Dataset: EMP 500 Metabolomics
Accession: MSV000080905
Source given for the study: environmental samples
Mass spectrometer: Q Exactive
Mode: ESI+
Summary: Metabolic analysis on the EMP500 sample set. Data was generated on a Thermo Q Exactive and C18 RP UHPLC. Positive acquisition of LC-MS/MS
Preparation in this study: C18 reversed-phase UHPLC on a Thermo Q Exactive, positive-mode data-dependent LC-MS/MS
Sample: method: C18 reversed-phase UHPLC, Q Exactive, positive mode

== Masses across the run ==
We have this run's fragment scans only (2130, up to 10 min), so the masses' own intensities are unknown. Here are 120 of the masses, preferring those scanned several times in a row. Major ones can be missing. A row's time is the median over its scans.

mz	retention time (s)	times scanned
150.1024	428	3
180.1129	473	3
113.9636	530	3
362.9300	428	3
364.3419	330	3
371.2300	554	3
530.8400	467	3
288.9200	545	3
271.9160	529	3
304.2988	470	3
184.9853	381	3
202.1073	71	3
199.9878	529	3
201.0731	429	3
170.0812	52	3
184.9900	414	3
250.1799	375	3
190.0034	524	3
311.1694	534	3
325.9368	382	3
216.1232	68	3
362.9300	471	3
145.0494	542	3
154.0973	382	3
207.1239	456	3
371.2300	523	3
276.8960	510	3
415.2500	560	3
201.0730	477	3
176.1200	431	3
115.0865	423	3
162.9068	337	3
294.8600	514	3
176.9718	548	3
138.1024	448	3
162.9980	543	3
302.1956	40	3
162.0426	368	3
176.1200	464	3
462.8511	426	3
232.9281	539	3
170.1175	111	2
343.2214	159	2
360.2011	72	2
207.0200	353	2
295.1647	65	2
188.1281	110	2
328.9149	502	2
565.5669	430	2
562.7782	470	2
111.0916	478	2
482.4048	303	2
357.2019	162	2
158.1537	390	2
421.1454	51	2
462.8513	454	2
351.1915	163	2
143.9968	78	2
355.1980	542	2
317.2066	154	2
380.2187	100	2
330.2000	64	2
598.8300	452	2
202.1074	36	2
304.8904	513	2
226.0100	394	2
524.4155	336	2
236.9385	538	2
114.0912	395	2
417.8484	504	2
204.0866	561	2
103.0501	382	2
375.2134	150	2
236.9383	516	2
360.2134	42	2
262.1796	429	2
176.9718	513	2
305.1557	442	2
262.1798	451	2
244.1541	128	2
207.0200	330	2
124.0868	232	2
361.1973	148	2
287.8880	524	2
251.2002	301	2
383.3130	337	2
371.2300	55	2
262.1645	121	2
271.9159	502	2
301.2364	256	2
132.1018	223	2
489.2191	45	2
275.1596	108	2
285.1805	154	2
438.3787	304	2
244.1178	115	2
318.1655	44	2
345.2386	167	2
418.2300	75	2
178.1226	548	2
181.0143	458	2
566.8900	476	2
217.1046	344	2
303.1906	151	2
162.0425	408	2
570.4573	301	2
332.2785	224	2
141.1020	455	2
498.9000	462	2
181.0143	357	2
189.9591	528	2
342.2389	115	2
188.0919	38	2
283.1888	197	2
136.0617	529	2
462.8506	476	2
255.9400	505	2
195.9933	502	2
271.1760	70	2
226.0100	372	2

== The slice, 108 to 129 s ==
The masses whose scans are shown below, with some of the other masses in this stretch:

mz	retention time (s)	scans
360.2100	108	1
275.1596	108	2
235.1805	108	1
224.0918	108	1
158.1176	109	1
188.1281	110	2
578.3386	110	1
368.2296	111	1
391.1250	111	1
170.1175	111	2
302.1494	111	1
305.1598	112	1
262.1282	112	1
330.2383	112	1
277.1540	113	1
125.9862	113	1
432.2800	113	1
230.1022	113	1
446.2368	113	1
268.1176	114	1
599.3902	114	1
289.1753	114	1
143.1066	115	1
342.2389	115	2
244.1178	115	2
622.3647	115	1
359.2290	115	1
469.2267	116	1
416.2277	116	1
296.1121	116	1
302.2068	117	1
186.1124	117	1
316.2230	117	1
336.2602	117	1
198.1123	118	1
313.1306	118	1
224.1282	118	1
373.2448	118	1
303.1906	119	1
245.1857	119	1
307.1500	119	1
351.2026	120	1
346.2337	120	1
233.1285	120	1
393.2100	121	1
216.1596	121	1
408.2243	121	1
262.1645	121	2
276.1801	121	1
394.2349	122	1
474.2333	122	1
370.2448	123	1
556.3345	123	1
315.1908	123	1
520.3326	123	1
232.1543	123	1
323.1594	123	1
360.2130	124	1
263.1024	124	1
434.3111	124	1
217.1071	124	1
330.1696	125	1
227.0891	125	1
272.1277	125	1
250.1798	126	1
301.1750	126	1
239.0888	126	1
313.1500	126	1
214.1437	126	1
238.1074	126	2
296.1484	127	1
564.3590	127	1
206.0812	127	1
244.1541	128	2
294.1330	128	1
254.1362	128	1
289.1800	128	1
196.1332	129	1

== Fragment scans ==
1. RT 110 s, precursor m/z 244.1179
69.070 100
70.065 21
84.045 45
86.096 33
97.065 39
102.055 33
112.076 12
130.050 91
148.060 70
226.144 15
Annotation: Ion C11H18NO5+, likely [M+H]+ of C11H17NO5; structure open. Confidence 0.89. Class: Carboxylic acids and derivatives.
Peak assignments:
148.060 C5H10NO4+
130.050 C5H8NO3+
112.076 C6H10NO+
102.055 C4H8NO2+
97.065 C6H9O+
86.096 C5H12N+
84.045 C4H6NO+
70.065 C4H8N+
69.070 C5H9+

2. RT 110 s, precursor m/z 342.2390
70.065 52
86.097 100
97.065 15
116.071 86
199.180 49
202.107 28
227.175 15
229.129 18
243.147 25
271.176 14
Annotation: Tentatively Ile-Ile-Pro, CCC(C)C(N)C(=O)NC(C(=O)N1CCCC1C(=O)O)C(C)CC or a related isomer (C17H31N3O4, [M+H]+). Confidence 0.52. Class: Carboxylic acids and derivatives.
Chance of each structure for C17H31N3O4 [M+H]+:
Ile-Ile-Pro, CCC(C)C(N)C(=O)NC(C(=O)N1CCCC1C(=O)O)C(C)CC, p=24%
Ile-Leu-Pro, CCC(C)C(N)C(=O)NC(CC(C)C)C(=O)N1CCCC1C(=O)O, p=8%
Leu-Ile-Pro, CCC(C)C(NC(=O)C(N)CC(C)C)C(=O)N1CCCC1C(=O)O, p=5%
Leu-Leu-Pro, CC(C)CC(N)C(=O)NC(CC(C)C)C(=O)N1CCCC1C(=O)O, p=5%
not listed, p=58%
Peak assignments:
227.175 C12H23N2O2+
202.107 C9H16NO4+
199.180 C11H23N2O+
116.071 C5H10NO2+
97.065 C6H9O+
86.097 C5H12N+
70.065 C4H8N+

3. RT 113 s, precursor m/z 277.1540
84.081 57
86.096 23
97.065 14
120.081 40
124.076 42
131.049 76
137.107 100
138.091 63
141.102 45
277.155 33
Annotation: Ion C15H21N2O3+, likely [M+H]+ of C15H20N2O3; structure open. Confidence 0.87.
Peak assignments:
277.155 C15H21N2O3+ precursor
141.102 C7H13N2O+
138.091 C8H12NO+
137.107 C8H13N2+
131.049 C9H7O+
124.076 C7H10NO+
120.081 C8H10N+
97.065 C6H9O+
86.096 C5H12N+
84.081 C5H10N+

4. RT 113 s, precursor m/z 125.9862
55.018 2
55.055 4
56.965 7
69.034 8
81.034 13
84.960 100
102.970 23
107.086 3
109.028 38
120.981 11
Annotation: Reads as inorganic or metal-containing ion. Confidence 0.80.

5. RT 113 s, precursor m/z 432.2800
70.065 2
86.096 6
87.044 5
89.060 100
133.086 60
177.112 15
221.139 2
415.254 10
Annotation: Likely Nonaethylene glycol, OCCOCCOCCOCCOCCOCCOCCOCCOCCO (C18H38O10, [M+NH4]+). Confidence 0.88. Class: Organooxygen compounds.
Chance of each structure for C18H38O10 [M+NH4]+:
Nonaethylene glycol, OCCOCCOCCOCCOCCOCCOCCOCCOCCO, p=88%
not listed, p=12%
Peak assignments:
415.254 C18H39O10+
177.112 C8H17O4+ (*CCOCCOCCOCCO)
133.086 C6H13O3+ (*CCOCCOCCO)
89.060 C4H9O2+ (*CCOCCO)
87.044 C4H7O2+

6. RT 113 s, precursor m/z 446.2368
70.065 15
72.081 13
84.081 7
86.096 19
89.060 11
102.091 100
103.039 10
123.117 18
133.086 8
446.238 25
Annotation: Low-mass fragments fit 123.117 C9H15+, 103.039 C4H7O3+, 89.060 C4H9O2+, 86.096 C5H12N+, 84.081 C5H10N+, 72.081 C4H10N+, 70.065 C4H8N+. Formula: undetermined. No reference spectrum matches.

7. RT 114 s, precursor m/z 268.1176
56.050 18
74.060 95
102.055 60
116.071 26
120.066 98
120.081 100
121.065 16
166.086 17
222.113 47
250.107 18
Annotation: Ion C13H18NO5+, likely [M+H]+ of C13H17NO5; structure open. Confidence 0.98. Class: Carboxylic acids and derivatives.
Chance of each structure for C13H17NO5 [M+H]+:
CC(O)C(NC(=O)C(O)Cc1ccccc1)C(=O)O (in silico), p=23%
not listed, p=77%
Peak assignments:
250.107 C13H16NO4+
222.113 C12H16NO3+
166.086 C9H12NO2+
121.065 C8H9O+
120.081 C8H10N+
120.066 C4H10NO3+
116.071 C5H10NO2+
102.055 C4H8NO2+
74.060 C3H8NO+
56.050 C3H6N+

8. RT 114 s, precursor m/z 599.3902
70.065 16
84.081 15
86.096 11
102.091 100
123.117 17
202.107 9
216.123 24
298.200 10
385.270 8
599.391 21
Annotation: Low-mass fragments fit 123.117 C9H15+, 86.096 C5H12N+, 84.081 C5H10N+, 70.065 C4H8N+. Tentative formulas, best first: C31H55N2O9+ 0.44. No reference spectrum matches.

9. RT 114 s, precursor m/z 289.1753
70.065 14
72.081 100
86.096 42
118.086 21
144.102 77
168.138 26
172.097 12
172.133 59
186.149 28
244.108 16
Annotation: Ion C13H25N2O5+, likely [M+H]+ of C13H24N2O5; structure open. Confidence 0.99. Class: Carboxylic acids and derivatives.
Peak assignments:
186.149 C10H20NO2+
172.133 C9H18NO2+
172.097 C8H14NO3+
168.138 C10H18NO+
144.102 C7H14NO2+
118.086 C5H12NO2+
86.096 C5H12N+
72.081 C4H10N+
70.065 C4H8N+

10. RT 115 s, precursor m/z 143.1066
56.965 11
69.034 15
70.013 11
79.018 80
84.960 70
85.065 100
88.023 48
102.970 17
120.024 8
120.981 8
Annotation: Composition C8H15O2+; not identified further. Some main peaks are unassigned, so the spectrum may be mixed.

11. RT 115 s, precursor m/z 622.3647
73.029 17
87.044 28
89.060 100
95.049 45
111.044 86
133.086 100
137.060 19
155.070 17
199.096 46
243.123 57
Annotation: Low-mass fragments fit 89.060 C4H9O2+, 87.044 C4H7O2+, 73.029 C3H5O2+. Tentative formulas, best first: C26H56NO15+ 0.40. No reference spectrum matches.

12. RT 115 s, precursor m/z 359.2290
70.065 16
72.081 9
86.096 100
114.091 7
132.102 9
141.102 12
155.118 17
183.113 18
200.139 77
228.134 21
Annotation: Tentatively Leu-Asn-Ile, CCC(C)C(NC(=O)C(CC(N)=O)NC(=O)C(N)CC(C)C)C(=O)O or a related isomer (C16H30N4O5, [M+H]+). Confidence 0.51.
Chance of each structure for C16H30N4O5 [M+H]+:
Leu-Asn-Ile, CCC(C)C(NC(=O)C(CC(N)=O)NC(=O)C(N)CC(C)C)C(=O)O, p=17%
Ile-Asn-Ile, CCC(C)C(N)C(=O)NC(CC(N)=O)C(=O)NC(C(=O)O)C(C)CC, p=12%
Ile-Asn-Leu, CCC(C)C(N)C(=O)NC(CC(N)=O)C(=O)NC(CC(C)C)C(=O)O, p=7%
Leu-Asn-Leu, CC(C)CC(N)C(=O)NC(CC(N)=O)C(=O)NC(CC(C)C)C(=O)O, p=6%
not listed, p=58%
Peak assignments:
228.134 C10H18N3O3+
200.139 C9H18N3O2+
183.113 C9H15N2O2+
155.118 C8H15N2O+
141.102 C7H13N2O+
132.102 C6H14NO2+
114.091 C6H12NO+
86.096 C5H12N+
72.081 C4H10N+
70.065 C4H8N+

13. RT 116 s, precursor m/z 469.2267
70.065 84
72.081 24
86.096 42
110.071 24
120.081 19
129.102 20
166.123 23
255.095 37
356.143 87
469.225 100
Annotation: Low-mass fragments fit 166.123 C10H16NO+, 120.081 C8H10N+, 110.071 C5H8N3+, 86.096 C5H12N+, 72.081 C4H10N+, 70.065 C4H8N+. Formula: undetermined. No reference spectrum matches.

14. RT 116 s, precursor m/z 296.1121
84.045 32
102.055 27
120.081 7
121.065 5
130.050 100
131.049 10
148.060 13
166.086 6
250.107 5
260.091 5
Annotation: Level 3: related to the [M+H]+ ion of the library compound, O=C(O)CCC(NC(=O)CCc1ccccc1)C(=O)O, with +O (+15.9949 Da). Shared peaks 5, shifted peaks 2. That gives C14H17NO6 ([M+H]+). The formula is firmer than the structure.
Peak assignments:
250.107 C13H16NO4+
148.060 C5H10NO4+
130.050 C5H8NO3+
121.065 C8H9O+
102.055 C4H8NO2+
84.045 C4H6NO+

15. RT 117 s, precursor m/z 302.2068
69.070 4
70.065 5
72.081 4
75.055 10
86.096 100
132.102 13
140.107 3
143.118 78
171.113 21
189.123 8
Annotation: Ion C14H28N3O4+, likely [M+H]+ of C14H27N3O4; structure open. Confidence 0.99.
Chance of each structure for C14H27N3O4 [M+H]+:
Gly-Ile-Ile, CCC(C)C(NC(=O)C(NC(=O)CN)C(C)CC)C(=O)O, p=17%
Gly-Leu-Ile, CCC(C)C(NC(=O)C(CC(C)C)NC(=O)CN)C(=O)O, p=5%
Gly-Ile-Leu, CCC(C)C(NC(=O)CN)C(=O)NC(CC(C)C)C(=O)O, p=4%
not listed, p=74%
Peak assignments:
189.123 C8H17N2O3+
171.113 C8H15N2O2+
143.118 C7H15N2O+
132.102 C6H14NO2+
86.096 C5H12N+
75.055 C2H7N2O+
70.065 C4H8N+
69.070 C5H9+

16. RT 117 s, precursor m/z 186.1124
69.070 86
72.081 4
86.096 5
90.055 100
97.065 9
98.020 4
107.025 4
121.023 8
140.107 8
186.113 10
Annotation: Composition C9H16NO3+; not identified further. Confidence 1.00. Class: Carboxylic acids and derivatives.
Chance of each structure for C9H15NO3 [M+H]+:
CCCC=CC(=O)NC(C)C(=O)O (in silico), p=11%
not listed, p=89%
Peak assignments:
186.113 C9H16NO3+ precursor
140.107 C8H14NO+
97.065 C6H9O+
90.055 C3H8NO2+
86.096 C5H12N+
69.070 C5H9+

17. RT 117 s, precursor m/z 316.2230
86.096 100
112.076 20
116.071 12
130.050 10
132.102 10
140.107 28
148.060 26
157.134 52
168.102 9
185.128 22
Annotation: Tentatively Ala-Leu-Ile, CCC(C)C(NC(=O)C(CC(C)C)NC(=O)C(C)N)C(=O)O or a related isomer (C15H29N3O4, [M+H]+). Confidence 0.50.
Peak assignments:
185.128 C9H17N2O2+
168.102 C9H14NO2+
157.134 C8H17N2O+
148.060 C5H10NO4+
140.107 C8H14NO+
132.102 C6H14NO2+
130.050 C5H8NO3+
116.071 C5H10NO2+
112.076 C6H10NO+
86.096 C5H12N+

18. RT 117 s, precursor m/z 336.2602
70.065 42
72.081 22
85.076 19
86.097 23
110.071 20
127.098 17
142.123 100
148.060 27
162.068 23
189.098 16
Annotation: Low-mass fragments fit 127.098 C5H11N4+, 110.071 C5H8N3+, 86.097 C5H12N+, 85.076 C4H9N2+, 72.081 C4H10N+, 70.065 C4H8N+. Tentative formulas, best first: C14H34N5O4+ 0.09. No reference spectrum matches.

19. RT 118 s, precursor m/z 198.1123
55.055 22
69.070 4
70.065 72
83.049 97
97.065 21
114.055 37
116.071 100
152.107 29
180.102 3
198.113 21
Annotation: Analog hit: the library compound | CCC=CC(=O)NC(C)C(=O)O | [M+H]+ | delta +26.0157 | +C2H2. 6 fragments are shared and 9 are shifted. Likely C10H15NO3, observed as [M+H]+. The scaffold is a hypothesis.
Peak assignments:
198.113 C10H16NO3+ precursor
180.102 C10H14NO2+
152.107 C9H14NO+
116.071 C5H10NO2+
114.055 C5H8NO2+
97.065 C6H9O+
83.049 C5H7O+
70.065 C4H8N+
69.070 C5H9+
55.055 C4H7+

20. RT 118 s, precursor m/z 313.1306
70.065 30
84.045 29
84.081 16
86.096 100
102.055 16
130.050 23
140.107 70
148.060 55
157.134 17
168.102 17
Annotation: Low-mass fragments fit 130.050 C5H8NO3+, 102.055 C4H8NO2+, 86.096 C5H12N+, 84.081 C5H10N+, 84.045 C4H6NO+, 70.065 C4H8N+. Formula: undetermined. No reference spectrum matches.

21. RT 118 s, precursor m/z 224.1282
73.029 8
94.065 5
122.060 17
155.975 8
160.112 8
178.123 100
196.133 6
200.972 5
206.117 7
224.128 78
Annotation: Composition C12H18NO3+; not identified further. Confidence 1.00.
Peak assignments:
224.128 C12H18NO3+ precursor
206.117 C12H16NO2+
196.133 C11H18NO2+
178.123 C11H16NO+
160.112 C11H14N+
122.060 C7H8NO+
94.065 C6H8N+
73.029 C3H5O2+

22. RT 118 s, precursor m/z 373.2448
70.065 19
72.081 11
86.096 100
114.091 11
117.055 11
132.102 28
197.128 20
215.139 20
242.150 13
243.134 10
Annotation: Tentatively Gln-Leu-Ile, CCC(C)C(NC(=O)C(CC(C)C)NC(=O)C(N)CCC(N)=O)C(=O)O or a related isomer (C17H32N4O5, [M+H]+). Confidence 0.51.
Peak assignments:
243.134 C11H19N2O4+
242.150 C11H20N3O3+
215.139 C10H19N2O3+
197.128 C10H17N2O2+
132.102 C6H14NO2+
117.055 C5H9O3+
114.091 C6H12NO+
86.096 C5H12N+
72.081 C4H10N+
70.065 C4H8N+

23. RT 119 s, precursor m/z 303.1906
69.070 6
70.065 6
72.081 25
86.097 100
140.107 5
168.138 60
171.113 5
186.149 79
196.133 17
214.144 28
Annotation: Ion C14H27N2O5+, likely [M+H]+ of C14H26N2O5; structure open. Confidence 1.00. Class: Carboxylic acids and derivatives.
Peak assignments:
214.144 C11H20NO3+
196.133 C11H18NO2+
186.149 C10H20NO2+
171.113 C8H15N2O2+
168.138 C10H18NO+
140.107 C8H14NO+
86.097 C5H12N+
72.081 C4H10N+
70.065 C4H8N+
69.070 C5H9+

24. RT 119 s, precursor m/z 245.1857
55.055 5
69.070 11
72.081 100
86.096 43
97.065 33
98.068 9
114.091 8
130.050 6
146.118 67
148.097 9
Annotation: Ion C12H25N2O3+, likely [M+H]+ of C12H24N2O3; structure open. Confidence 0.96.
Peak assignments:
148.097 C6H14NO3+
146.118 C7H16NO2+
130.050 C5H8NO3+
114.091 C6H12NO+
97.065 C6H9O+
86.096 C5H12N+
72.081 C4H10N+
69.070 C5H9+
55.055 C4H7+

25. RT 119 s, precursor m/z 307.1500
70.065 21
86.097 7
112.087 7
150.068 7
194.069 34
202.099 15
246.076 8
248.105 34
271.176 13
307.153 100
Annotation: Low-mass fragments fit 86.097 C5H12N+, 70.065 C4H8N+. Formula: undetermined. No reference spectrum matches.

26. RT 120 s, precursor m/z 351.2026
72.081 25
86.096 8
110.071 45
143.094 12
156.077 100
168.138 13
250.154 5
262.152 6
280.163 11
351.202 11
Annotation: Ion C17H27N4O4+, likely [M+H]+ of C17H26N4O4; structure open. Confidence 0.85.
Chance of each structure for C17H26N4O4 [M+H]+:
CCCC=CC(=O)NC(C(=O)NC(Cc1cnc[nH]1)C(=O)O)C(C)C (in silico), p=11%
not listed, p=89%
Peak assignments:
351.202 C17H27N4O4+ precursor
250.154 C13H20N3O2+
168.138 C10H18NO+
156.077 C6H10N3O2+
110.071 C5H8N3+
86.096 C5H12N+
72.081 C4H10N+

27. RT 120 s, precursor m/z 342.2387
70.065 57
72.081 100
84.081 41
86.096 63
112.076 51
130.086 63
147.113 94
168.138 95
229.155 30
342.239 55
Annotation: Level 3: related to the [M+H]+ ion of leucylvalyllysine, CC(C)CC(N)C(=O)NC(C(=O)NC(CCCCN)C(=O)O)C(C)C, with -H3N (-17.0265 Da). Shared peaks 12, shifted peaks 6. That gives C17H32N3O4+. The link is tentative.
Peak assignments:
342.239 C17H32N3O4+ precursor
229.155 C11H21N2O3+
168.138 C10H18NO+
147.113 C6H15N2O2+
130.086 C6H12NO2+
112.076 C6H10NO+
86.096 C5H12N+
84.081 C5H10N+
72.081 C4H10N+
70.065 C4H8N+

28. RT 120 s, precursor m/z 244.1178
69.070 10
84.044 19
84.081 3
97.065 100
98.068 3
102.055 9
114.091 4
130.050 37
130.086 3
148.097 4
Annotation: Ion C11H18NO5+, likely [M+H]+ of C11H17NO5; structure open. Confidence 0.99.
Peak assignments:
148.097 C6H14NO3+
130.050 C5H8NO3+
114.091 C6H12NO+
102.055 C4H8NO2+
97.065 C6H9O+
84.044 C4H6NO+
69.070 C5H9+

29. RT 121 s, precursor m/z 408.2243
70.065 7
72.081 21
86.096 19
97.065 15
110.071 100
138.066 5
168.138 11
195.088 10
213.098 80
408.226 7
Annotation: Ion C19H30N5O5+, likely [M+H]+ of C19H29N5O5; structure open. Confidence 0.99. Class: Polypeptides.
Chance of each structure for C19H29N5O5 [M+H]+:
CCCC=CC(=O)NC(C(=O)NC(Cc1cnc[nH]1)C(=O)NCC(=O)O)C(C)C (in silico), p=14%
not listed, p=86%
Peak assignments:
408.226 C19H30N5O5+ precursor
213.098 C8H13N4O3+
195.088 C8H11N4O2+
168.138 C10H18NO+
138.066 C6H8N3O+
110.071 C5H8N3+
97.065 C6H9O+
86.096 C5H12N+
72.081 C4H10N+
70.065 C4H8N+

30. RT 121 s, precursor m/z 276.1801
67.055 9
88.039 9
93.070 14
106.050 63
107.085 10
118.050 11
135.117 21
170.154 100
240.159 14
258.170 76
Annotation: Ion C13H26NO5+, likely [M+H]+ of C13H25NO5; structure open. Confidence 0.98.
Peak assignments:
258.170 C13H24NO4+
240.159 C13H22NO3+
170.154 C10H20NO+
135.117 C10H15+
118.050 C4H8NO3+
107.085 C8H11+
106.050 C3H8NO3+
93.070 C7H9+
88.039 C3H6NO2+
67.055 C5H7+

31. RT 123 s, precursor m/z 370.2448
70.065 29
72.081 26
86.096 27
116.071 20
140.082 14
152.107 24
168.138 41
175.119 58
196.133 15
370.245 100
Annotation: Ion C17H32N5O4+, likely [M+H]+ of C17H31N5O4; structure open. Confidence 0.78.
Peak assignments:
370.245 C17H32N5O4+ precursor
196.133 C11H18NO2+
175.119 C6H15N4O2+
168.138 C10H18NO+
152.107 C9H14NO+
140.082 C6H10N3O+
116.071 C5H10NO2+
86.096 C5H12N+
72.081 C4H10N+
70.065 C4H8N+

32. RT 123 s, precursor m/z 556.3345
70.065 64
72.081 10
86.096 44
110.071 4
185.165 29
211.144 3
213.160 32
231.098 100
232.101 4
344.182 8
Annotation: Ion C26H46N5O8+, likely [M+H]+ of C26H45N5O8; structure open. Confidence 0.95. Class: Polypeptides.
Peak assignments:
344.182 C15H26N3O6+
231.098 C9H15N2O5+
213.160 C11H21N2O2+
185.165 C10H21N2O+
86.096 C5H12N+
72.081 C4H10N+
70.065 C4H8N+

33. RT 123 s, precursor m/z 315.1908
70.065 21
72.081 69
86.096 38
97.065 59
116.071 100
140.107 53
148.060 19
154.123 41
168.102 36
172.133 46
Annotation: Ion C15H27N2O5+, likely [M+H]+ of C15H26N2O5; structure open. Confidence 0.95.
Peak assignments:
172.133 C9H18NO2+
168.102 C9H14NO2+
154.123 C9H16NO+
148.060 C5H10NO4+
140.107 C8H14NO+
116.071 C5H10NO2+
97.065 C6H9O+
86.096 C5H12N+
72.081 C4H10N+
70.065 C4H8N+

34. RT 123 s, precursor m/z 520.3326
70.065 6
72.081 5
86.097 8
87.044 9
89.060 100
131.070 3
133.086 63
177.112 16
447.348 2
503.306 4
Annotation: Composition C22H50NO12+; not identified further. Confidence 0.98.
Peak assignments:
503.306 C22H47O12+
177.112 C8H17O4+
133.086 C6H13O3+
89.060 C4H9O2+
87.044 C4H7O2+

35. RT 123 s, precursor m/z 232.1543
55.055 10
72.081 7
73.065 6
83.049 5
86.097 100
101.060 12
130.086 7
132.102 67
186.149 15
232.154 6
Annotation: Composition C11H22NO4+; not identified further. Confidence 1.00. Class: Carboxylic acids and derivatives.
Peak assignments:
232.154 C11H22NO4+ precursor
186.149 C10H20NO2+
132.102 C6H14NO2+
130.086 C6H12NO2+
101.060 C5H9O2+
86.097 C5H12N+
83.049 C5H7O+
73.065 C4H9O+
72.081 C4H10N+
55.055 C4H7+

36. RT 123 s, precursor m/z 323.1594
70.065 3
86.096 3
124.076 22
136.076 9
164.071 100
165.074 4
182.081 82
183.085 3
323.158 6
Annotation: Tentative composition C16H23N2O5+. Confidence 0.51.
Peak assignments:
323.158 C16H23N2O5+ precursor
182.081 C9H12NO3+
164.071 C9H10NO2+
136.076 C8H10NO+
124.076 C7H10NO+

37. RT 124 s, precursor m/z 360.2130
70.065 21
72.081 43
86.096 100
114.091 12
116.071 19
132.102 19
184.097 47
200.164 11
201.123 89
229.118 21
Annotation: Ion C16H30N3O6+, likely [M+H]+ of C16H29N3O6; structure open. Confidence 0.93.
Peak assignments:
229.118 C10H17N2O4+
201.123 C9H17N2O3+
200.164 C11H22NO2+
184.097 C9H14NO3+
132.102 C6H14NO2+
116.071 C5H10NO2+
114.091 C6H12NO+
86.096 C5H12N+
72.081 C4H10N+
70.065 C4H8N+

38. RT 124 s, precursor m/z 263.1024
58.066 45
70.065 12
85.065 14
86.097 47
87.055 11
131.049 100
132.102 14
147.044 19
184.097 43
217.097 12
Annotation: Ion C13H15N2O4+, likely [M+H]+ of C13H14N2O4; structure open. Confidence 0.97.
Chance of each structure for C13H14N2O4 [M+H]+:
NC(=O)CC(NC(=O)C=Cc1ccccc1)C(=O)O (in silico), p=12%
not listed, p=88%
Peak assignments:
217.097 C12H13N2O2+
147.044 C9H7O2+
131.049 C9H7O+
87.055 C3H7N2O+
85.065 C5H9O+
70.065 C4H8N+
58.066 C3H8N+

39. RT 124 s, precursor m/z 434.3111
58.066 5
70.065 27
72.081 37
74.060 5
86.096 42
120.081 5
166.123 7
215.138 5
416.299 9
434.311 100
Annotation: Precursor loses H2O to 416.299. Low-mass fragments fit 120.081 C8H10N+, 86.096 C5H12N+, 74.060 C3H8NO+, 72.081 C4H10N+, 70.065 C4H8N+, 58.066 C3H8N+. Formula: undetermined. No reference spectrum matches.

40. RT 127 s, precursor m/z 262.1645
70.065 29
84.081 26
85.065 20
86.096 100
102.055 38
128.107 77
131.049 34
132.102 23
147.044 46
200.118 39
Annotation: Tentative composition C12H24NO5+. Confidence 0.84.
Peak assignments:
132.102 C6H14NO2+
131.049 C9H7O+
128.107 C7H14NO+
102.055 C4H8NO2+
86.096 C5H12N+
85.065 C5H9O+
84.081 C5H10N+
70.065 C4H8N+

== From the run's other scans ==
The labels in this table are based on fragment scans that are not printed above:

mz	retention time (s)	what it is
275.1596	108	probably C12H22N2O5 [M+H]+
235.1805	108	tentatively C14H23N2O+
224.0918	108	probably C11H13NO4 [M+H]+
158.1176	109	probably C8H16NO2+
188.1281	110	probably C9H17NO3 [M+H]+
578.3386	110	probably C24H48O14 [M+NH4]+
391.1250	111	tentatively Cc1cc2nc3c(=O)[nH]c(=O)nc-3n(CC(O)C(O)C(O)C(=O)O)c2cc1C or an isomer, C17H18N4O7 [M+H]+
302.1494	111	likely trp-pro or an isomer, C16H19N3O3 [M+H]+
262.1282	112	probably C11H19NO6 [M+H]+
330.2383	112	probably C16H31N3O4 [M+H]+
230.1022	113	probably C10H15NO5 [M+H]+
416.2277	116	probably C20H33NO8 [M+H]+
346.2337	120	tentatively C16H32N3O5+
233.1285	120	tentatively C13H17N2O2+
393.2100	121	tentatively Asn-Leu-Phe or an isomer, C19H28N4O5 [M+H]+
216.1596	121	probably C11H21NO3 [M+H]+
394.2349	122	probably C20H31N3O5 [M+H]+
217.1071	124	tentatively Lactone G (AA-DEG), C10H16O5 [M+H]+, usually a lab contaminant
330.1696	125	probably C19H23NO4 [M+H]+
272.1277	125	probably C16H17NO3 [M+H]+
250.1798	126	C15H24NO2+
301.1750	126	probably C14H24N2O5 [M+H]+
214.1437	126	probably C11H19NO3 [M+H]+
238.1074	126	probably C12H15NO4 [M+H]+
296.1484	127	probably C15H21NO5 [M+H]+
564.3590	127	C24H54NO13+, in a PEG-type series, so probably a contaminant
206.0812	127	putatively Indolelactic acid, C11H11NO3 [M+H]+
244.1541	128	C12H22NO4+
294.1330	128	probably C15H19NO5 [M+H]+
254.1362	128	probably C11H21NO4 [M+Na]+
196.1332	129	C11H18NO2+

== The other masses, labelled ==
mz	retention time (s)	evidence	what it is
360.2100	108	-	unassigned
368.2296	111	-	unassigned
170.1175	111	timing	probably [M+H-H2O]+ of the molecule that gives 188.1281 (C9H17NO3)
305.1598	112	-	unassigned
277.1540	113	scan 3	probably C15H20N2O3 [M+H]+
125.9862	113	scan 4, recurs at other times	probably an inorganic or metal-containing ion (perhaps background, or a peak's tail)
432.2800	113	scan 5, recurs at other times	likely Nonaethylene glycol, C18H38O10 [M+NH4]+, usually a lab contaminant (perhaps background, or a peak's tail)
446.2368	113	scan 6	unassigned
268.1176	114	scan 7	probably C13H17NO5 [M+H]+
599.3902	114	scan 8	unassigned
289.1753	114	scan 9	probably C13H24N2O5 [M+H]+
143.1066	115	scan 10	probably C8H15O2+ (the spectrum may be mixed)
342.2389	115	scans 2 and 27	tentatively Ile-Ile-Pro or an isomer, C17H31N3O4 [M+H]+
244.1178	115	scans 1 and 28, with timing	probably [M+H-H2O]+ of the molecule that gives 262.1282 (C11H19NO6)
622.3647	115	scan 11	unassigned
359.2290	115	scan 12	tentatively Leu-Asn-Ile or an isomer, C16H30N4O5 [M+H]+
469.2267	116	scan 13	unassigned
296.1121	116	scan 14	probably C14H17NO6 [M+H]+
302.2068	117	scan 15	probably C14H27N3O4 [M+H]+
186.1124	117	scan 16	C9H16NO3+
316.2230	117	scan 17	tentatively Ala-Leu-Ile or an isomer, C15H29N3O4 [M+H]+
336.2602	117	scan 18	unassigned
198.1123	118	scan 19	probably C10H15NO3 [M+H]+
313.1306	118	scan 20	unassigned
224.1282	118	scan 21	C12H18NO3+
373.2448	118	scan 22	tentatively Gln-Leu-Ile or an isomer, C17H32N4O5 [M+H]+
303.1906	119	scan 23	probably C14H26N2O5 [M+H]+
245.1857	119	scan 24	probably C12H24N2O3 [M+H]+
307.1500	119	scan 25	unassigned
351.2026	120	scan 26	probably C17H26N4O4 [M+H]+
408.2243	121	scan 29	probably C19H29N5O5 [M+H]+
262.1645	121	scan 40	tentatively C12H24NO5+
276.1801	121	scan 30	probably C13H25NO5 [M+H]+
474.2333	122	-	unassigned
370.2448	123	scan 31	probably C17H31N5O4 [M+H]+
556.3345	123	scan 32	probably C26H45N5O8 [M+H]+
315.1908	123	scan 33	probably C15H26N2O5 [M+H]+
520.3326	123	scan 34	C22H50NO12+, in a PEG-type series, so probably a contaminant
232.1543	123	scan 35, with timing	probably [M+H]+ of the molecule that gives 254.1362 (C11H21NO4)
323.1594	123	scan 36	tentatively C16H23N2O5+
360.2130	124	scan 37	probably C16H29N3O6 [M+H]+
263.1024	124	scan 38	probably C13H14N2O4 [M+H]+
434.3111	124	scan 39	unassigned
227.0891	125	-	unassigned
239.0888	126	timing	probably [M+Na]+ of the molecule that gives 217.1071 (tentatively Lactone G (AA-DEG)), usually a lab contaminant
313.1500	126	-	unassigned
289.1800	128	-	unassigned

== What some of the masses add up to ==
- At 110 s, 2 masses probably come from one molecule, C9H17NO3: 188.1281 [M+H]+ and 170.1175 [M+H-H2O]+.
- At 112 s, 2 masses probably come from one molecule, C11H19NO6: 262.1282 [M+H]+ and 244.1178 [M+H-H2O]+.
- At 124 s, 2 masses probably come from one molecule, tentatively Lactone G (AA-DEG) (C10H16O5), usually a lab contaminant: 217.1071 [M+H]+ and 239.0888 [M+Na]+.
- At 128 s, 2 masses probably come from one molecule, C11H21NO4: 254.1362 [M+Na]+ and 232.1543 [M+H]+.